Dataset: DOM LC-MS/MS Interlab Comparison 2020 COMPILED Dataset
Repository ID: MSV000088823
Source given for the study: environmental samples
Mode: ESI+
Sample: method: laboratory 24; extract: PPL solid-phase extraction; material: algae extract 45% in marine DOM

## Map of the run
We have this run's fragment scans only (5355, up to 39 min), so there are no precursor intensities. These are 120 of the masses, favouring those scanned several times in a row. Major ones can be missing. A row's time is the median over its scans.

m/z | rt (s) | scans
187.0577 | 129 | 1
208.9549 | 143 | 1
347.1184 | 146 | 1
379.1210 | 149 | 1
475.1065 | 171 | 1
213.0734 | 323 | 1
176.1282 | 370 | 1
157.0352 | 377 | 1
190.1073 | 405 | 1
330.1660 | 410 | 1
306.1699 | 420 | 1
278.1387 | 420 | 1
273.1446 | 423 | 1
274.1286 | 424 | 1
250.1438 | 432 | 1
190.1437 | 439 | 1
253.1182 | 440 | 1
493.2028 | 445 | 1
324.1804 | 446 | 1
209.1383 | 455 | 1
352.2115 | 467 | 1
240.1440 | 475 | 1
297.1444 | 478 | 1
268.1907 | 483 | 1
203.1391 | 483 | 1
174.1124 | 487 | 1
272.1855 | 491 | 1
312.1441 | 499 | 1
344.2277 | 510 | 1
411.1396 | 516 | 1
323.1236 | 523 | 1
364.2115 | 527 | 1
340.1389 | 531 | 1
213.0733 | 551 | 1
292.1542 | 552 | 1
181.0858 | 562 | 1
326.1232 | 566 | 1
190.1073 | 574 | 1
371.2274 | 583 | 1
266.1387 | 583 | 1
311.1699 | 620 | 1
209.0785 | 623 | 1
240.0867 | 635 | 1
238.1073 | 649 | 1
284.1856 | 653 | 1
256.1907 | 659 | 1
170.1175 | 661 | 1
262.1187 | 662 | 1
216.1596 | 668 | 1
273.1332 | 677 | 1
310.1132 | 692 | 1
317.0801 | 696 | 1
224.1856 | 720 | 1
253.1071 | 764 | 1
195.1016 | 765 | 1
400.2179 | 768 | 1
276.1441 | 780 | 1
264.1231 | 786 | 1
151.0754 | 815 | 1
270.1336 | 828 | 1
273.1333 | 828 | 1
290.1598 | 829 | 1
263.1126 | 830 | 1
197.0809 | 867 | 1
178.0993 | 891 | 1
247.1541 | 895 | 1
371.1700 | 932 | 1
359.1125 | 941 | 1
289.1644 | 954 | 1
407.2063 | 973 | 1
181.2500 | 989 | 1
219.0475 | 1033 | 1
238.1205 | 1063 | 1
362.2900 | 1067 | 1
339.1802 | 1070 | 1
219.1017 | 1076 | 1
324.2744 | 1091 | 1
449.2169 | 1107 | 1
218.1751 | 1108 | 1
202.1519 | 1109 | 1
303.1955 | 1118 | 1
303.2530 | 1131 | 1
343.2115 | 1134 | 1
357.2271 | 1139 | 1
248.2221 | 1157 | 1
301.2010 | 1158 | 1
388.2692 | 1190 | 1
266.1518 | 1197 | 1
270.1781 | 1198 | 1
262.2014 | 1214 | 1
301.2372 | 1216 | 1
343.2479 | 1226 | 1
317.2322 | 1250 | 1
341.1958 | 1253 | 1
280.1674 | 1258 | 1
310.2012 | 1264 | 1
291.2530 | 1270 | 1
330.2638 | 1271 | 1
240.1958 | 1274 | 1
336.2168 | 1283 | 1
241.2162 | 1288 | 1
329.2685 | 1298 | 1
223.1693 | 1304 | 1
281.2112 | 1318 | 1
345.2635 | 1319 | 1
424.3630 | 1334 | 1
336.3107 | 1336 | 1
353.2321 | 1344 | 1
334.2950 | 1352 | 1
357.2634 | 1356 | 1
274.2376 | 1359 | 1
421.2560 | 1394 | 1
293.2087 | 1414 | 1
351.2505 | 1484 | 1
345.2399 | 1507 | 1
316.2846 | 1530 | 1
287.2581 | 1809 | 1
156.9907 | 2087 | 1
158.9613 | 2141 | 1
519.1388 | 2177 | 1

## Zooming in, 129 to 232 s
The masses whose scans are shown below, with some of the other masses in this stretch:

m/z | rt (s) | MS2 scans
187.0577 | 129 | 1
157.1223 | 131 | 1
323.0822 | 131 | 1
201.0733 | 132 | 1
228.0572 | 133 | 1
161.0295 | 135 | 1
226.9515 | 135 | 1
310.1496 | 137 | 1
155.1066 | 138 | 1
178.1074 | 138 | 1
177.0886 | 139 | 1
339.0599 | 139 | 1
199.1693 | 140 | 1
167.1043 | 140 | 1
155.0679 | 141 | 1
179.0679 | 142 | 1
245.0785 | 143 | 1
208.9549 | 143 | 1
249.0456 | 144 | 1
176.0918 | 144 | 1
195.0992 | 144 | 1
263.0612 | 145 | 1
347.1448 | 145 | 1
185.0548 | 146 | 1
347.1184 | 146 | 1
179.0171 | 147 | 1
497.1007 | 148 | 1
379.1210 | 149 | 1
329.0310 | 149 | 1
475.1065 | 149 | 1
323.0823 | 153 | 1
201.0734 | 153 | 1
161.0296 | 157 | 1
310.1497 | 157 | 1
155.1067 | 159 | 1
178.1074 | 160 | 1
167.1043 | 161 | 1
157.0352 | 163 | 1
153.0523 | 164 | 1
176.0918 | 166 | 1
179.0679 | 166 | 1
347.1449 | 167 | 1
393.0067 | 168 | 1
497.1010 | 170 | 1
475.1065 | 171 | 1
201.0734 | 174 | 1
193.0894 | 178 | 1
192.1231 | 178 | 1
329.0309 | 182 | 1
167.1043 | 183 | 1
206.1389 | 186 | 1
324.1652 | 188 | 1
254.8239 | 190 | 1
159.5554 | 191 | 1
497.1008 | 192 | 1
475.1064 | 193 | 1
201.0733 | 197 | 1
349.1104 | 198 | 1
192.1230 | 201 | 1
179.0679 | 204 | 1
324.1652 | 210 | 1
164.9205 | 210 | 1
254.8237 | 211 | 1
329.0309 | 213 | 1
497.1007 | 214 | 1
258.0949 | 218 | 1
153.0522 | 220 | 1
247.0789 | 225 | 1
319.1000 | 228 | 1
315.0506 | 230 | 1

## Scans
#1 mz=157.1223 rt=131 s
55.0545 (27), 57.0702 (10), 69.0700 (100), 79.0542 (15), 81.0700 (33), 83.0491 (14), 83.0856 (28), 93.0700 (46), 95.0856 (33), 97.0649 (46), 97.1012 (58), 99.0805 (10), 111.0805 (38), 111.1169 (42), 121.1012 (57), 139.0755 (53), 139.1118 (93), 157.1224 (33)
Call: C9H17O2+; most likely C9H16O2 as [M+H]+. No structure assigned. Likely class: Lactones.
Ranked candidates for C9H16O2 [M+H]+:
- Hept-trans-2-en-1-yl acetate, CCCCC=CCOC(C)=O (0.03)
- hex-2-en-1-yl propanoate, CCCC=CCOC(=O)CC (0.03)
- Delta-nonalactone, CCCCC1CCCC(=O)O1 (0.03)
- Allyl hexanoate, C=CCOC(=O)CCCCC (0.03)
- not listed (0.88)
Peak formulas, by exact mass:
- 55.0545: C4H7+ (C5H10O2 lost)
- 57.0702: C4H9+ (C5H8O2 lost)
- 69.0700: C5H9+ (C4H8O2 lost)
- 79.0542: C6H7+
- 81.0700: C6H9+ (C3H8O2 lost)
- 83.0491: C5H7O+ (C4H10O lost)
- 83.0856: C6H11+ (C3H6O2 lost)
- 93.0700: C7H9+
- 95.0856: C7H11+ (C2H6O2 lost)
- 97.0649: C6H9O+ (C3H8O lost)
- 97.1012: C7H13+ (C2H4O2 lost)
- 99.0805: C6H11O+ (C3H6O lost)
- 111.0805: C7H11O+ (C2H6O lost)
- 111.1169: C8H15+ (CH2O2 lost)
- 121.1012: C9H13+ (2 H2O lost)
- 139.1118: C9H15O+ (H2O lost)
- 157.1224: C9H17O2+ (precursor)

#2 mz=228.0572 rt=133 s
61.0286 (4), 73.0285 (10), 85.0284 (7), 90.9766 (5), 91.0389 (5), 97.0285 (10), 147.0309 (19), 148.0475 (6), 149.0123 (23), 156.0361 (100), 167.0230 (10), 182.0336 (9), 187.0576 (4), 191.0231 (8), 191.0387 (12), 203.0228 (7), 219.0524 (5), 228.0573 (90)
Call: Fragments with one fitting formula: 91.0389 C3H7O3+.

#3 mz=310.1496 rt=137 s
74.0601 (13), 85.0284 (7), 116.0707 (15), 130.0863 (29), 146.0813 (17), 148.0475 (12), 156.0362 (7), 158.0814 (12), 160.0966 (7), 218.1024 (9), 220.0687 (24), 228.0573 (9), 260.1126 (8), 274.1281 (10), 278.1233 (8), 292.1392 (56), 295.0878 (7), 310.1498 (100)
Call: C12H24NO8+; most likely C12H23NO8 as [M+H]+. No structure assigned. Likely class: Organooxygen compounds.
Peak formulas, by exact mass:
- 74.0601: C3H8NO+
- 85.0284: C4H5O2+
- 116.0707: C5H10NO2+ (C7H14O6 lost)
- 130.0863: C6H12NO2+ (C6H12O6 lost)
- 146.0813: C6H12NO3+ (C6H12O5 lost)
- 158.0814: C7H12NO3+ (C5H12O5 lost)
- 160.0966: C7H14NO3+ (C5H10O5 lost)
- 218.1024: C9H16NO5+ (C3H8O3 lost)
- 260.1126: C11H18NO6+
- 274.1281: C12H20NO6+ (2 H2O lost)
- 278.1233: C11H20NO7+ (CH4O lost)
- 292.1392: C12H22NO7+ (H2O lost)
- 310.1498: C12H24NO8+ (precursor)

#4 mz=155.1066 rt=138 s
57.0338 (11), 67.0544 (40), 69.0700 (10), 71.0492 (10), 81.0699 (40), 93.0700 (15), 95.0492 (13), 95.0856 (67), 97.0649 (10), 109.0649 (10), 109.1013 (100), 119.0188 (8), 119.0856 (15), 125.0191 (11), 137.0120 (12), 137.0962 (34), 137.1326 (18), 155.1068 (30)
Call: The ion is C9H15O2+.
Peak formulas, by exact mass:
- 57.0338: C3H5O+ (C6H10O lost)
- 67.0544: C5H7+ (C4H8O2 lost)
- 69.0700: C5H9+ (C4H6O2 lost)
- 71.0492: C4H7O+ (C5H8O lost)
- 81.0699: C6H9+ (C3H6O2 lost)
- 93.0700: C7H9+ (C2H6O2 lost)
- 95.0492: C6H7O+ (C3H8O lost)
- 95.0856: C7H11+ (C2H4O2 lost)
- 97.0649: C6H9O+ (C3H6O lost)
- 109.0649: C7H9O+ (C2H6O lost)
- 109.1013: C8H13+ (CH2O2 lost)
- 119.0856: C9H11+ (2 H2O lost)
- 137.0962: C9H13O+ (H2O lost)
- 155.1068: C9H15O2+ (precursor)

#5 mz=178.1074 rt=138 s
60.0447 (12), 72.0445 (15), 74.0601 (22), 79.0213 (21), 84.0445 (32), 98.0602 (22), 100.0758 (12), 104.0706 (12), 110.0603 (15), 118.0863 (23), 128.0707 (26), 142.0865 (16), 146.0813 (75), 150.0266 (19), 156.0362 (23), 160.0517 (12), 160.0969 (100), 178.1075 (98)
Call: C7H16NO4+; most likely C7H15NO4 as [M+H]+. No structure assigned. Likely class: Organooxygen compounds.
Peak formulas, by exact mass:
- 60.0447: C2H6NO+ (C5H10O3 lost)
- 72.0445: C3H6NO+ (C4H10O3 lost)
- 74.0601: C3H8NO+ (C4H8O3 lost)
- 84.0445: C4H6NO+
- 98.0602: C5H8NO+
- 100.0758: C5H10NO+ (C2H6O3 lost)
- 104.0706: C4H10NO2+ (C3H6O2 lost)
- 110.0603: C6H8NO+
- 118.0863: C5H12NO2+ (C2H4O2 lost)
- 128.0707: C6H10NO2+
- 142.0865: C7H12NO2+ (2 H2O lost)
- 146.0813: C6H12NO3+ (CH4O lost)
- 160.0969: C7H14NO3+ (H2O lost)
- 178.1075: C7H16NO4+ (precursor)

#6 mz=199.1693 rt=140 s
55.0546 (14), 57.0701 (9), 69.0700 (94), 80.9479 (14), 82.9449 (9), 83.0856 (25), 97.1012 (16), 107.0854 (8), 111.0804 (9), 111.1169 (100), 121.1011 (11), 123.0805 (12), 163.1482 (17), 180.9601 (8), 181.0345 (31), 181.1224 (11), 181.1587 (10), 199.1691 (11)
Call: The ion is C12H23O2+.
Peak formulas, by exact mass:
- 55.0546: C4H7+ (C8H16O2 lost)
- 57.0701: C4H9+ (C8H14O2 lost)
- 69.0700: C5H9+ (C7H14O2 lost)
- 83.0856: C6H11+ (C6H12O2 lost)
- 97.1012: C7H13+ (C5H10O2 lost)
- 107.0854: C8H11+
- 111.0804: C7H11O+ (C5H12O lost)
- 111.1169: C8H15+ (C4H8O2 lost)
- 121.1011: C9H13+
- 163.1482: C12H19+ (2 H2O lost)
- 181.1587: C12H21O+ (H2O lost)
- 199.1691: C12H23O2+ (precursor)

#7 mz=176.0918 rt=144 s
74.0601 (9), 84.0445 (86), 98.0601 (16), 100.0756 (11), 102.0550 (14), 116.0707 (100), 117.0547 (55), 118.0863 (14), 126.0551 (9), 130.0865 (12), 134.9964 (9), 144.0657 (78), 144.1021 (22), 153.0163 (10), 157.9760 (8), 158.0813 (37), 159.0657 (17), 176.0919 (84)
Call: C7H14NO4+; most likely C7H13NO4 as [M+H]+. No structure assigned. Likely class: Carboxylic acids and derivatives.
Peak formulas, by exact mass:
- 74.0601: C3H8NO+ (C4H6O3 lost)
- 84.0445: C4H6NO+ (C3H8O3 lost)
- 98.0601: C5H8NO+ (C2H6O3 lost)
- 100.0756: C5H10NO+ (C2H4O3 lost)
- 102.0550: C4H8NO2+ (C3H6O2 lost)
- 116.0707: C5H10NO2+ (C2H4O2 lost)
- 117.0547: C5H9O3+ (C2H5NO lost)
- 118.0863: C5H12NO2+ (C2H2O2 lost)
- 126.0551: C6H8NO2+
- 130.0865: C6H12NO2+ (CH2O2 lost)
- 144.0657: C6H10NO3+ (CH4O lost)
- 158.0813: C7H12NO3+ (H2O lost)
- 159.0657: C7H11O4+ (NH3 lost)
- 176.0919: C7H14NO4+ (precursor)

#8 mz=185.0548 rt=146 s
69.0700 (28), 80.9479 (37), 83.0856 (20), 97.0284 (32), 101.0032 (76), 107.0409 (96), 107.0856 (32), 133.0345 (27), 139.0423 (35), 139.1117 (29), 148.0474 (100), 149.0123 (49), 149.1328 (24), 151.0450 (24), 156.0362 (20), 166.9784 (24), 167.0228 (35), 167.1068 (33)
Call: Fragments with one fitting formula: 97.0284 C5H5O2+.

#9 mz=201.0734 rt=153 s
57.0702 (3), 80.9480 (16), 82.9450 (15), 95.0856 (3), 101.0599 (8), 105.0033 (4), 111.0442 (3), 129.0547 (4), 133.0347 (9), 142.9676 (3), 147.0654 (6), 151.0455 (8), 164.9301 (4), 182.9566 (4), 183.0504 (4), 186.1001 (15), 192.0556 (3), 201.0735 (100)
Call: Best ion formula, uncertain: C7H14NaO5+. This scan alone may not settle the call.

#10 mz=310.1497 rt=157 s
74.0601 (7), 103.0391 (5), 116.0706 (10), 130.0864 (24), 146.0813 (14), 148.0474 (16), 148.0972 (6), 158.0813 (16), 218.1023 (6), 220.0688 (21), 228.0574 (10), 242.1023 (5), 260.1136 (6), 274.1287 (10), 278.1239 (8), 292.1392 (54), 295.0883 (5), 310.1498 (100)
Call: C12H24NO8+; most likely C12H23NO8 as [M+H]+. No structure assigned. Likely class: Organooxygen compounds.
Peak formulas, by exact mass:
- 74.0601: C3H8NO+
- 103.0391: C4H7O3+
- 116.0706: C5H10NO2+ (C7H14O6 lost)
- 130.0864: C6H12NO2+ (C6H12O6 lost)
- 146.0813: C6H12NO3+ (C6H12O5 lost)
- 148.0972: C6H14NO3+ (C6H10O5 lost)
- 158.0813: C7H12NO3+ (C5H12O5 lost)
- 218.1023: C9H16NO5+ (C3H8O3 lost)
- 242.1023: C11H16NO5+
- 260.1136: C11H18NO6+
- 274.1287: C12H20NO6+ (2 H2O lost)
- 278.1239: C11H20NO7+ (CH4O lost)
- 292.1392: C12H22NO7+ (H2O lost)
- 310.1498: C12H24NO8+ (precursor)

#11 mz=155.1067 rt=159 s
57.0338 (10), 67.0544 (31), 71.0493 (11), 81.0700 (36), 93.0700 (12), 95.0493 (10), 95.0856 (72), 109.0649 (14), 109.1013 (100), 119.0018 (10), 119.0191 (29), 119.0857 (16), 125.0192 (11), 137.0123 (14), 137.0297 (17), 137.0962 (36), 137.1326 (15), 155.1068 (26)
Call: The ion is C9H15O2+.
Peak formulas, by exact mass:
- 57.0338: C3H5O+ (C6H10O lost)
- 67.0544: C5H7+ (C4H8O2 lost)
- 71.0493: C4H7O+ (C5H8O lost)
- 81.0700: C6H9+ (C3H6O2 lost)
- 93.0700: C7H9+ (C2H6O2 lost)
- 95.0493: C6H7O+ (C3H8O lost)
- 95.0856: C7H11+ (C2H4O2 lost)
- 109.0649: C7H9O+ (C2H6O lost)
- 109.1013: C8H13+ (CH2O2 lost)
- 119.0857: C9H11+ (2 H2O lost)
- 137.0962: C9H13O+ (H2O lost)
- 155.1068: C9H15O2+ (precursor)

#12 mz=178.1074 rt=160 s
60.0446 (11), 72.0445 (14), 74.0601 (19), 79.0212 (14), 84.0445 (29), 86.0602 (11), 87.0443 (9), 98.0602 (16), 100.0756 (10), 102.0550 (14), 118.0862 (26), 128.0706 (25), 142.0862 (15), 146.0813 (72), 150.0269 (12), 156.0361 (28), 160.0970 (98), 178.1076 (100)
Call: C7H16NO4+; most likely C7H15NO4 as [M+H]+. No structure assigned. Likely class: Organooxygen compounds.
Peak formulas, by exact mass:
- 60.0446: C2H6NO+ (C5H10O3 lost)
- 72.0445: C3H6NO+ (C4H10O3 lost)
- 74.0601: C3H8NO+ (C4H8O3 lost)
- 84.0445: C4H6NO+
- 86.0602: C4H8NO+ (C3H8O3 lost)
- 87.0443: C4H7O2+ (C3H9NO2 lost)
- 98.0602: C5H8NO+
- 100.0756: C5H10NO+ (C2H6O3 lost)
- 102.0550: C4H8NO2+ (C3H8O2 lost)
- 118.0862: C5H12NO2+ (C2H4O2 lost)
- 128.0706: C6H10NO2+
- 142.0862: C7H12NO2+ (2 H2O lost)
- 146.0813: C6H12NO3+ (CH4O lost)
- 160.0970: C7H14NO3+ (H2O lost)
- 178.1076: C7H16NO4+ (precursor)

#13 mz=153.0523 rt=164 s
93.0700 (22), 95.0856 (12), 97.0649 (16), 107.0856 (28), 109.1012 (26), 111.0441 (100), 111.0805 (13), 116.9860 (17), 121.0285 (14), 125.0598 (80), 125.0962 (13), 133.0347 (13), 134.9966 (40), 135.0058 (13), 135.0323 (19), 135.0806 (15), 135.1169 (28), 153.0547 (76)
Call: Fragments with one fitting formula: 111.0441 C6H7O2+, 97.0649 C6H9O+.

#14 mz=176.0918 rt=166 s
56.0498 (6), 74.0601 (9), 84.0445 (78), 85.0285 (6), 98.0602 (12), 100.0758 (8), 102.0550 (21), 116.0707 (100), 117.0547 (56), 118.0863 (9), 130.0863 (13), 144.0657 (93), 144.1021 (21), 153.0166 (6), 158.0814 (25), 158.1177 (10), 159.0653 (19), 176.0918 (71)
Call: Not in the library, but it fragments like Glutamic acid gamma methyl ester (COC(=O)CCC(N)C(=O)O) offset by +14.0157 = +CH2. Formula C7H13NO4, [M+H]+. Treat the relationship as a lead only.
Peak formulas, by exact mass:
- 56.0498: C3H6N+ (C4H8O4 lost)
- 84.0445: C4H6NO+ (C3H8O3 lost)
- 85.0285: C4H5O2+ (C3H9NO2 lost)
- 98.0602: C5H8NO+ (C2H6O3 lost)
- 102.0550: C4H8NO2+ (C3H6O2 lost)
- 116.0707: C5H10NO2+ (C2H4O2 lost)
- 117.0547: C5H9O3+ (C2H5NO lost)
- 130.0863: C6H12NO2+ (CH2O2 lost)
- 144.0657: C6H10NO3+ (CH4O lost)
- 158.0814: C7H12NO3+ (H2O lost)
- 159.0653: C7H11O4+ (NH3 lost)
- 176.0918: C7H14NO4+ (precursor)

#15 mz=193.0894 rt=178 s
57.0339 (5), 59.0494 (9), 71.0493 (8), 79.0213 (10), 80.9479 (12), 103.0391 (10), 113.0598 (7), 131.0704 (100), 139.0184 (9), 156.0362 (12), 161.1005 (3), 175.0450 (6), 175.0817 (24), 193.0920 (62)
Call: Candidate ion formulas, none certain: C8H17O3S+ 0.81. Top candidate: [M+H]+ of C8H16O3S. If C8H17O3S+: fragment formulas: 131.0704 C6H11O3+, 113.0598 C6H9O2+, 103.0391 C4H7O3+, 79.0213 C2H7OS+, 71.0493 C4H7O+, 59.0494 C3H7O+, 57.0339 C3H5O+.

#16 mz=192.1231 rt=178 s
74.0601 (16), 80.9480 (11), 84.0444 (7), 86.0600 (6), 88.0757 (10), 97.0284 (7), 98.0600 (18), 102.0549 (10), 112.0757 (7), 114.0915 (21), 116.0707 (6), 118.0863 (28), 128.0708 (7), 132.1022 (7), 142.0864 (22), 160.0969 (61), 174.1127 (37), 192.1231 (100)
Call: C8H18NO4+; most likely C8H17NO4 as [M+H]+. No structure assigned.
Peak formulas, by exact mass:
- 74.0601: C3H8NO+ (C5H10O3 lost)
- 84.0444: C4H6NO+
- 86.0600: C4H8NO+ (C4H10O3 lost)
- 88.0757: C4H10NO+ (C4H8O3 lost)
- 97.0284: C5H5O2+
- 98.0600: C5H8NO+
- 102.0549: C4H8NO2+ (C4H10O2 lost)
- 112.0757: C6H10NO+
- 114.0915: C6H12NO+ (C2H6O3 lost)
- 116.0707: C5H10NO2+ (C3H8O2 lost)
- 118.0863: C5H12NO2+ (C3H6O2 lost)
- 128.0708: C6H10NO2+
- 132.1022: C6H14NO2+ (C2H4O2 lost)
- 142.0864: C7H12NO2+
- 160.0969: C7H14NO3+ (CH4O lost)
- 174.1127: C8H16NO3+ (H2O lost)
- 192.1231: C8H18NO4+ (precursor)

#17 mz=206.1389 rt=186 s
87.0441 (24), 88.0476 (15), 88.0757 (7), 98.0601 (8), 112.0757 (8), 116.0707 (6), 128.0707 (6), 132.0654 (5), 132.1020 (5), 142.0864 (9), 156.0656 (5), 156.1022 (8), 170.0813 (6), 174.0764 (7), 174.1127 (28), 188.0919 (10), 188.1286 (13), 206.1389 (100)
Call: C9H20NO4+; most likely C9H19NO4 as [M+H]+. No structure assigned.
Peak formulas, by exact mass:
- 87.0441: C4H7O2+ (C5H13NO2 lost)
- 88.0757: C4H10NO+ (C5H10O3 lost)
- 98.0601: C5H8NO+
- 112.0757: C6H10NO+
- 116.0707: C5H10NO2+ (C4H10O2 lost)
- 128.0707: C6H10NO2+
- 132.0654: C5H10NO3+ (C4H10O lost)
- 132.1020: C6H14NO2+ (C3H6O2 lost)
- 142.0864: C7H12NO2+
- 156.1022: C8H14NO2+
- 174.1127: C8H16NO3+ (CH4O lost)
- 188.1286: C9H18NO3+ (H2O lost)
- 206.1389: C9H20NO4+ (precursor)

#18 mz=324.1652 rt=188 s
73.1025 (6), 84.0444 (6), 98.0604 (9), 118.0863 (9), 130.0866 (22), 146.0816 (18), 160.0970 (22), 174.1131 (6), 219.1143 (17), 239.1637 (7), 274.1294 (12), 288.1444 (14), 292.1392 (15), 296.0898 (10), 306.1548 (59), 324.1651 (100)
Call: C13H26NO8+; most likely C13H25NO8 as [M+H]+. No structure assigned.
Peak formulas, by exact mass:
- 84.0444: C4H6NO+
- 98.0604: C5H8NO+
- 118.0863: C5H12NO2+
- 130.0866: C6H12NO2+ (C7H14O6 lost)
- 146.0816: C6H12NO3+ (C7H14O5 lost)
- 160.0970: C7H14NO3+ (C6H12O5 lost)
- 174.1131: C8H16NO3+ (C5H10O5 lost)
- 274.1294: C12H20NO6+
- 288.1444: C13H22NO6+ (2 H2O lost)
- 292.1392: C12H22NO7+ (CH4O lost)
- 306.1548: C13H24NO7+ (H2O lost)
- 324.1651: C13H26NO8+ (precursor)

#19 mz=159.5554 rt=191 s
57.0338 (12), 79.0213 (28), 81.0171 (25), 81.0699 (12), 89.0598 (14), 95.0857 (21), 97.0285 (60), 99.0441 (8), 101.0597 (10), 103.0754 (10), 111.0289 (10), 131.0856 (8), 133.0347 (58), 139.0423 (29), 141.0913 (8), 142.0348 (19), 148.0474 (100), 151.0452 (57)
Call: Unassigned.

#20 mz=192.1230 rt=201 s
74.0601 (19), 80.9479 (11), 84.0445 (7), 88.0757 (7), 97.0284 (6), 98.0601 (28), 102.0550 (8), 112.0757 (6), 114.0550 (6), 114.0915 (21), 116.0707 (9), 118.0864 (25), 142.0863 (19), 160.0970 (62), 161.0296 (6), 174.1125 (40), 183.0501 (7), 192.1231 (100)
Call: C8H18NO4+; most likely C8H17NO4 as [M+H]+. No structure assigned.
Peak formulas, by exact mass:
- 74.0601: C3H8NO+ (C5H10O3 lost)
- 84.0445: C4H6NO+
- 88.0757: C4H10NO+ (C4H8O3 lost)
- 97.0284: C5H5O2+
- 98.0601: C5H8NO+
- 102.0550: C4H8NO2+ (C4H10O2 lost)
- 112.0757: C6H10NO+
- 114.0550: C5H8NO2+
- 114.0915: C6H12NO+ (C2H6O3 lost)
- 116.0707: C5H10NO2+ (C3H8O2 lost)
- 118.0864: C5H12NO2+ (C3H6O2 lost)
- 142.0863: C7H12NO2+
- 160.0970: C7H14NO3+ (CH4O lost)
- 174.1125: C8H16NO3+ (H2O lost)
- 192.1231: C8H18NO4+ (precursor)

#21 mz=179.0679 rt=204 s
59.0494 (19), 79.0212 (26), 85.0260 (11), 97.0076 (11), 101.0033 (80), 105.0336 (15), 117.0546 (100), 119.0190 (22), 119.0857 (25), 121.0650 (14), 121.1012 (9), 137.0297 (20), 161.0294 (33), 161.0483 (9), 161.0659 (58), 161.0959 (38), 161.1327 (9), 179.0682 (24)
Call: Fragments with one fitting formula: 117.0546 C5H9O3+, 59.0494 C3H7O+.

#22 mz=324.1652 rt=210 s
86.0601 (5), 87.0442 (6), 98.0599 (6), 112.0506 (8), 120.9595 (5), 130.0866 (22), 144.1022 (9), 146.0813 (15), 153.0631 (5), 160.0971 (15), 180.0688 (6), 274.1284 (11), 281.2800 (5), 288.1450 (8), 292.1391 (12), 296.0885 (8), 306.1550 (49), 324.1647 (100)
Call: C13H26NO8+; most likely C13H25NO8 as [M+H]+. No structure assigned.
Peak formulas, by exact mass:
- 86.0601: C4H8NO+
- 87.0442: C4H7O2+
- 98.0599: C5H8NO+
- 130.0866: C6H12NO2+ (C7H14O6 lost)
- 144.1022: C7H14NO2+ (C6H12O6 lost)
- 146.0813: C6H12NO3+ (C7H14O5 lost)
- 160.0971: C7H14NO3+ (C6H12O5 lost)
- 274.1284: C12H20NO6+
- 288.1450: C13H22NO6+ (2 H2O lost)
- 292.1391: C12H22NO7+ (CH4O lost)
- 306.1550: C13H24NO7+ (H2O lost)
- 324.1647: C13H26NO8+ (precursor)

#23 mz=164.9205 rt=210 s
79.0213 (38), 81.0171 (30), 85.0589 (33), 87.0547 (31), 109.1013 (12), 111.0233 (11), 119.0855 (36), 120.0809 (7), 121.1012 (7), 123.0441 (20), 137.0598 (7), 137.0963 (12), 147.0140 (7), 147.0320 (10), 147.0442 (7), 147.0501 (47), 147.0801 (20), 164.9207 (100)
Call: No annotation.

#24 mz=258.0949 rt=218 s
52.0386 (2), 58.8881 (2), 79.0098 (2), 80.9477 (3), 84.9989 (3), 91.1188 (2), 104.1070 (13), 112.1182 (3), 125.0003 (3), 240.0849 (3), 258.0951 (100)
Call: Best ion formula, uncertain: C9H17NNaO6+. This ion alone may not settle the call.
Peak formulas, by exact mass:
- 104.1070: C5H14NO+ (C4H3NaO5 lost)
- 240.0849: C9H15NNaO5+ (H2O lost)
- 258.0951: C9H17NNaO6+ (precursor)

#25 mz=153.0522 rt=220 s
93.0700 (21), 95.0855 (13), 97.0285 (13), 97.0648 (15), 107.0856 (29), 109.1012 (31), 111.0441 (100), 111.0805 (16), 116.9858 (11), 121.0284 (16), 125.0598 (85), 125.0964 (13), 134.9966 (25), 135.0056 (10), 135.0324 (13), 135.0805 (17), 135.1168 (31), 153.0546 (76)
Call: Fragments with one fitting formula: 111.0441 C6H7O2+, 97.0648 C6H9O+, 97.0285 C5H5O2+.

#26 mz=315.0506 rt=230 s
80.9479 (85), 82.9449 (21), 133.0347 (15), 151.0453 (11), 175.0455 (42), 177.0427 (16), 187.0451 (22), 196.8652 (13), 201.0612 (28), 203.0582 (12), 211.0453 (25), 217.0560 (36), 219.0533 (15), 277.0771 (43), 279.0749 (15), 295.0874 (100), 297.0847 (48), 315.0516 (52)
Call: Losses from the precursor: HCl to 279.0749.

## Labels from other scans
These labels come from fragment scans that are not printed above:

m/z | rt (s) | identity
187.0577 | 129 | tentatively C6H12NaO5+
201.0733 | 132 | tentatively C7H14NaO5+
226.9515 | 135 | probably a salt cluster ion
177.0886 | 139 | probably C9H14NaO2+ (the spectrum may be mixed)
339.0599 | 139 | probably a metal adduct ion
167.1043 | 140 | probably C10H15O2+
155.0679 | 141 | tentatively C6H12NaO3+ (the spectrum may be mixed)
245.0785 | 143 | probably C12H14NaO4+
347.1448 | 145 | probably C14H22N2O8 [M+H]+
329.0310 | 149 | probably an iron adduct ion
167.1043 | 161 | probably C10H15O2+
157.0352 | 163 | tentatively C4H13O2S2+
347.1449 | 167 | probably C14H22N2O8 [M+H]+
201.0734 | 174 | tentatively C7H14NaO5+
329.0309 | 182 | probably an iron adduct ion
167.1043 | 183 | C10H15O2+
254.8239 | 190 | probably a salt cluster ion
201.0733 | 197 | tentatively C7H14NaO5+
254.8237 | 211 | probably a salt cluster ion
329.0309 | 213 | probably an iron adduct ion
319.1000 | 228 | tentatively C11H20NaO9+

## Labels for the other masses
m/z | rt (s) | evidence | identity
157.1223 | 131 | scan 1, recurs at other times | probably C9H16O2 [M+H]+ (perhaps background, or a peak's tail)
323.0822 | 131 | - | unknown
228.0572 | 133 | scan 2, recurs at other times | unknown (perhaps background, or a peak's tail)
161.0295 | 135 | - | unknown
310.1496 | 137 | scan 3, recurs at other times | probably C12H23NO8 [M+H]+ (perhaps background, or a peak's tail)
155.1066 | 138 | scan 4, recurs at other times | C9H15O2+ (perhaps background, or a peak's tail)
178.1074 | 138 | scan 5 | probably C7H15NO4 [M+H]+
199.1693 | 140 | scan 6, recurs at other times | C12H23O2+ (perhaps background, or a peak's tail)
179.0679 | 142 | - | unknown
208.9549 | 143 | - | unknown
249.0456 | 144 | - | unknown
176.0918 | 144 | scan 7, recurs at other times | probably C7H13NO4 [M+H]+ (perhaps background, or a peak's tail)
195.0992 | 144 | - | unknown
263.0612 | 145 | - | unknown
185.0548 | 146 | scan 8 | unknown
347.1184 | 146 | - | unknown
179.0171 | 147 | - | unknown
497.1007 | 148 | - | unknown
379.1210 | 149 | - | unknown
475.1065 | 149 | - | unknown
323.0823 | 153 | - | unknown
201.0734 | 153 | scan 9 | tentatively C7H14NaO5+
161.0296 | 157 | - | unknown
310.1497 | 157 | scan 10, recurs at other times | probably C12H23NO8 [M+H]+ (perhaps background, or a peak's tail)
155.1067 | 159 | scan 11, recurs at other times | C9H15O2+ (perhaps background, or a peak's tail)
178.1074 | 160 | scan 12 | probably C7H15NO4 [M+H]+
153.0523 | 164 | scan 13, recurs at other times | unknown (perhaps background, or a peak's tail)
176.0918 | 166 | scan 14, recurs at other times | probably C7H13NO4 [M+H]+ (perhaps background, or a peak's tail)
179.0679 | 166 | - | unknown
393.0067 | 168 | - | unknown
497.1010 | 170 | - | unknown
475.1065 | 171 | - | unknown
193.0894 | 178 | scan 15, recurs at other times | unknown (perhaps background, or a peak's tail)
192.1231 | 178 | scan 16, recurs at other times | probably C8H17NO4 [M+H]+ (perhaps background, or a peak's tail)
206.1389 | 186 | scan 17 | probably C9H19NO4 [M+H]+
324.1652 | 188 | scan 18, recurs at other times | probably C13H25NO8 [M+H]+ (perhaps background, or a peak's tail)
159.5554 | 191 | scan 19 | unknown
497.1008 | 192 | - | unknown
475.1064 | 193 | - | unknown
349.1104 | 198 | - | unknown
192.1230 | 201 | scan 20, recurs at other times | probably C8H17NO4 [M+H]+ (perhaps background, or a peak's tail)
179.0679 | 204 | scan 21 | unknown
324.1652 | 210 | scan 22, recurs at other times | probably C13H25NO8 [M+H]+ (perhaps background, or a peak's tail)
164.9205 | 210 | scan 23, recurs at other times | unknown (perhaps background, or a peak's tail)
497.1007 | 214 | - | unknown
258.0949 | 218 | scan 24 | tentatively C9H17NNaO6+
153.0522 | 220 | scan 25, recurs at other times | unknown (perhaps background, or a peak's tail)
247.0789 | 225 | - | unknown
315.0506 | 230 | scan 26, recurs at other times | unknown (perhaps background, or a peak's tail)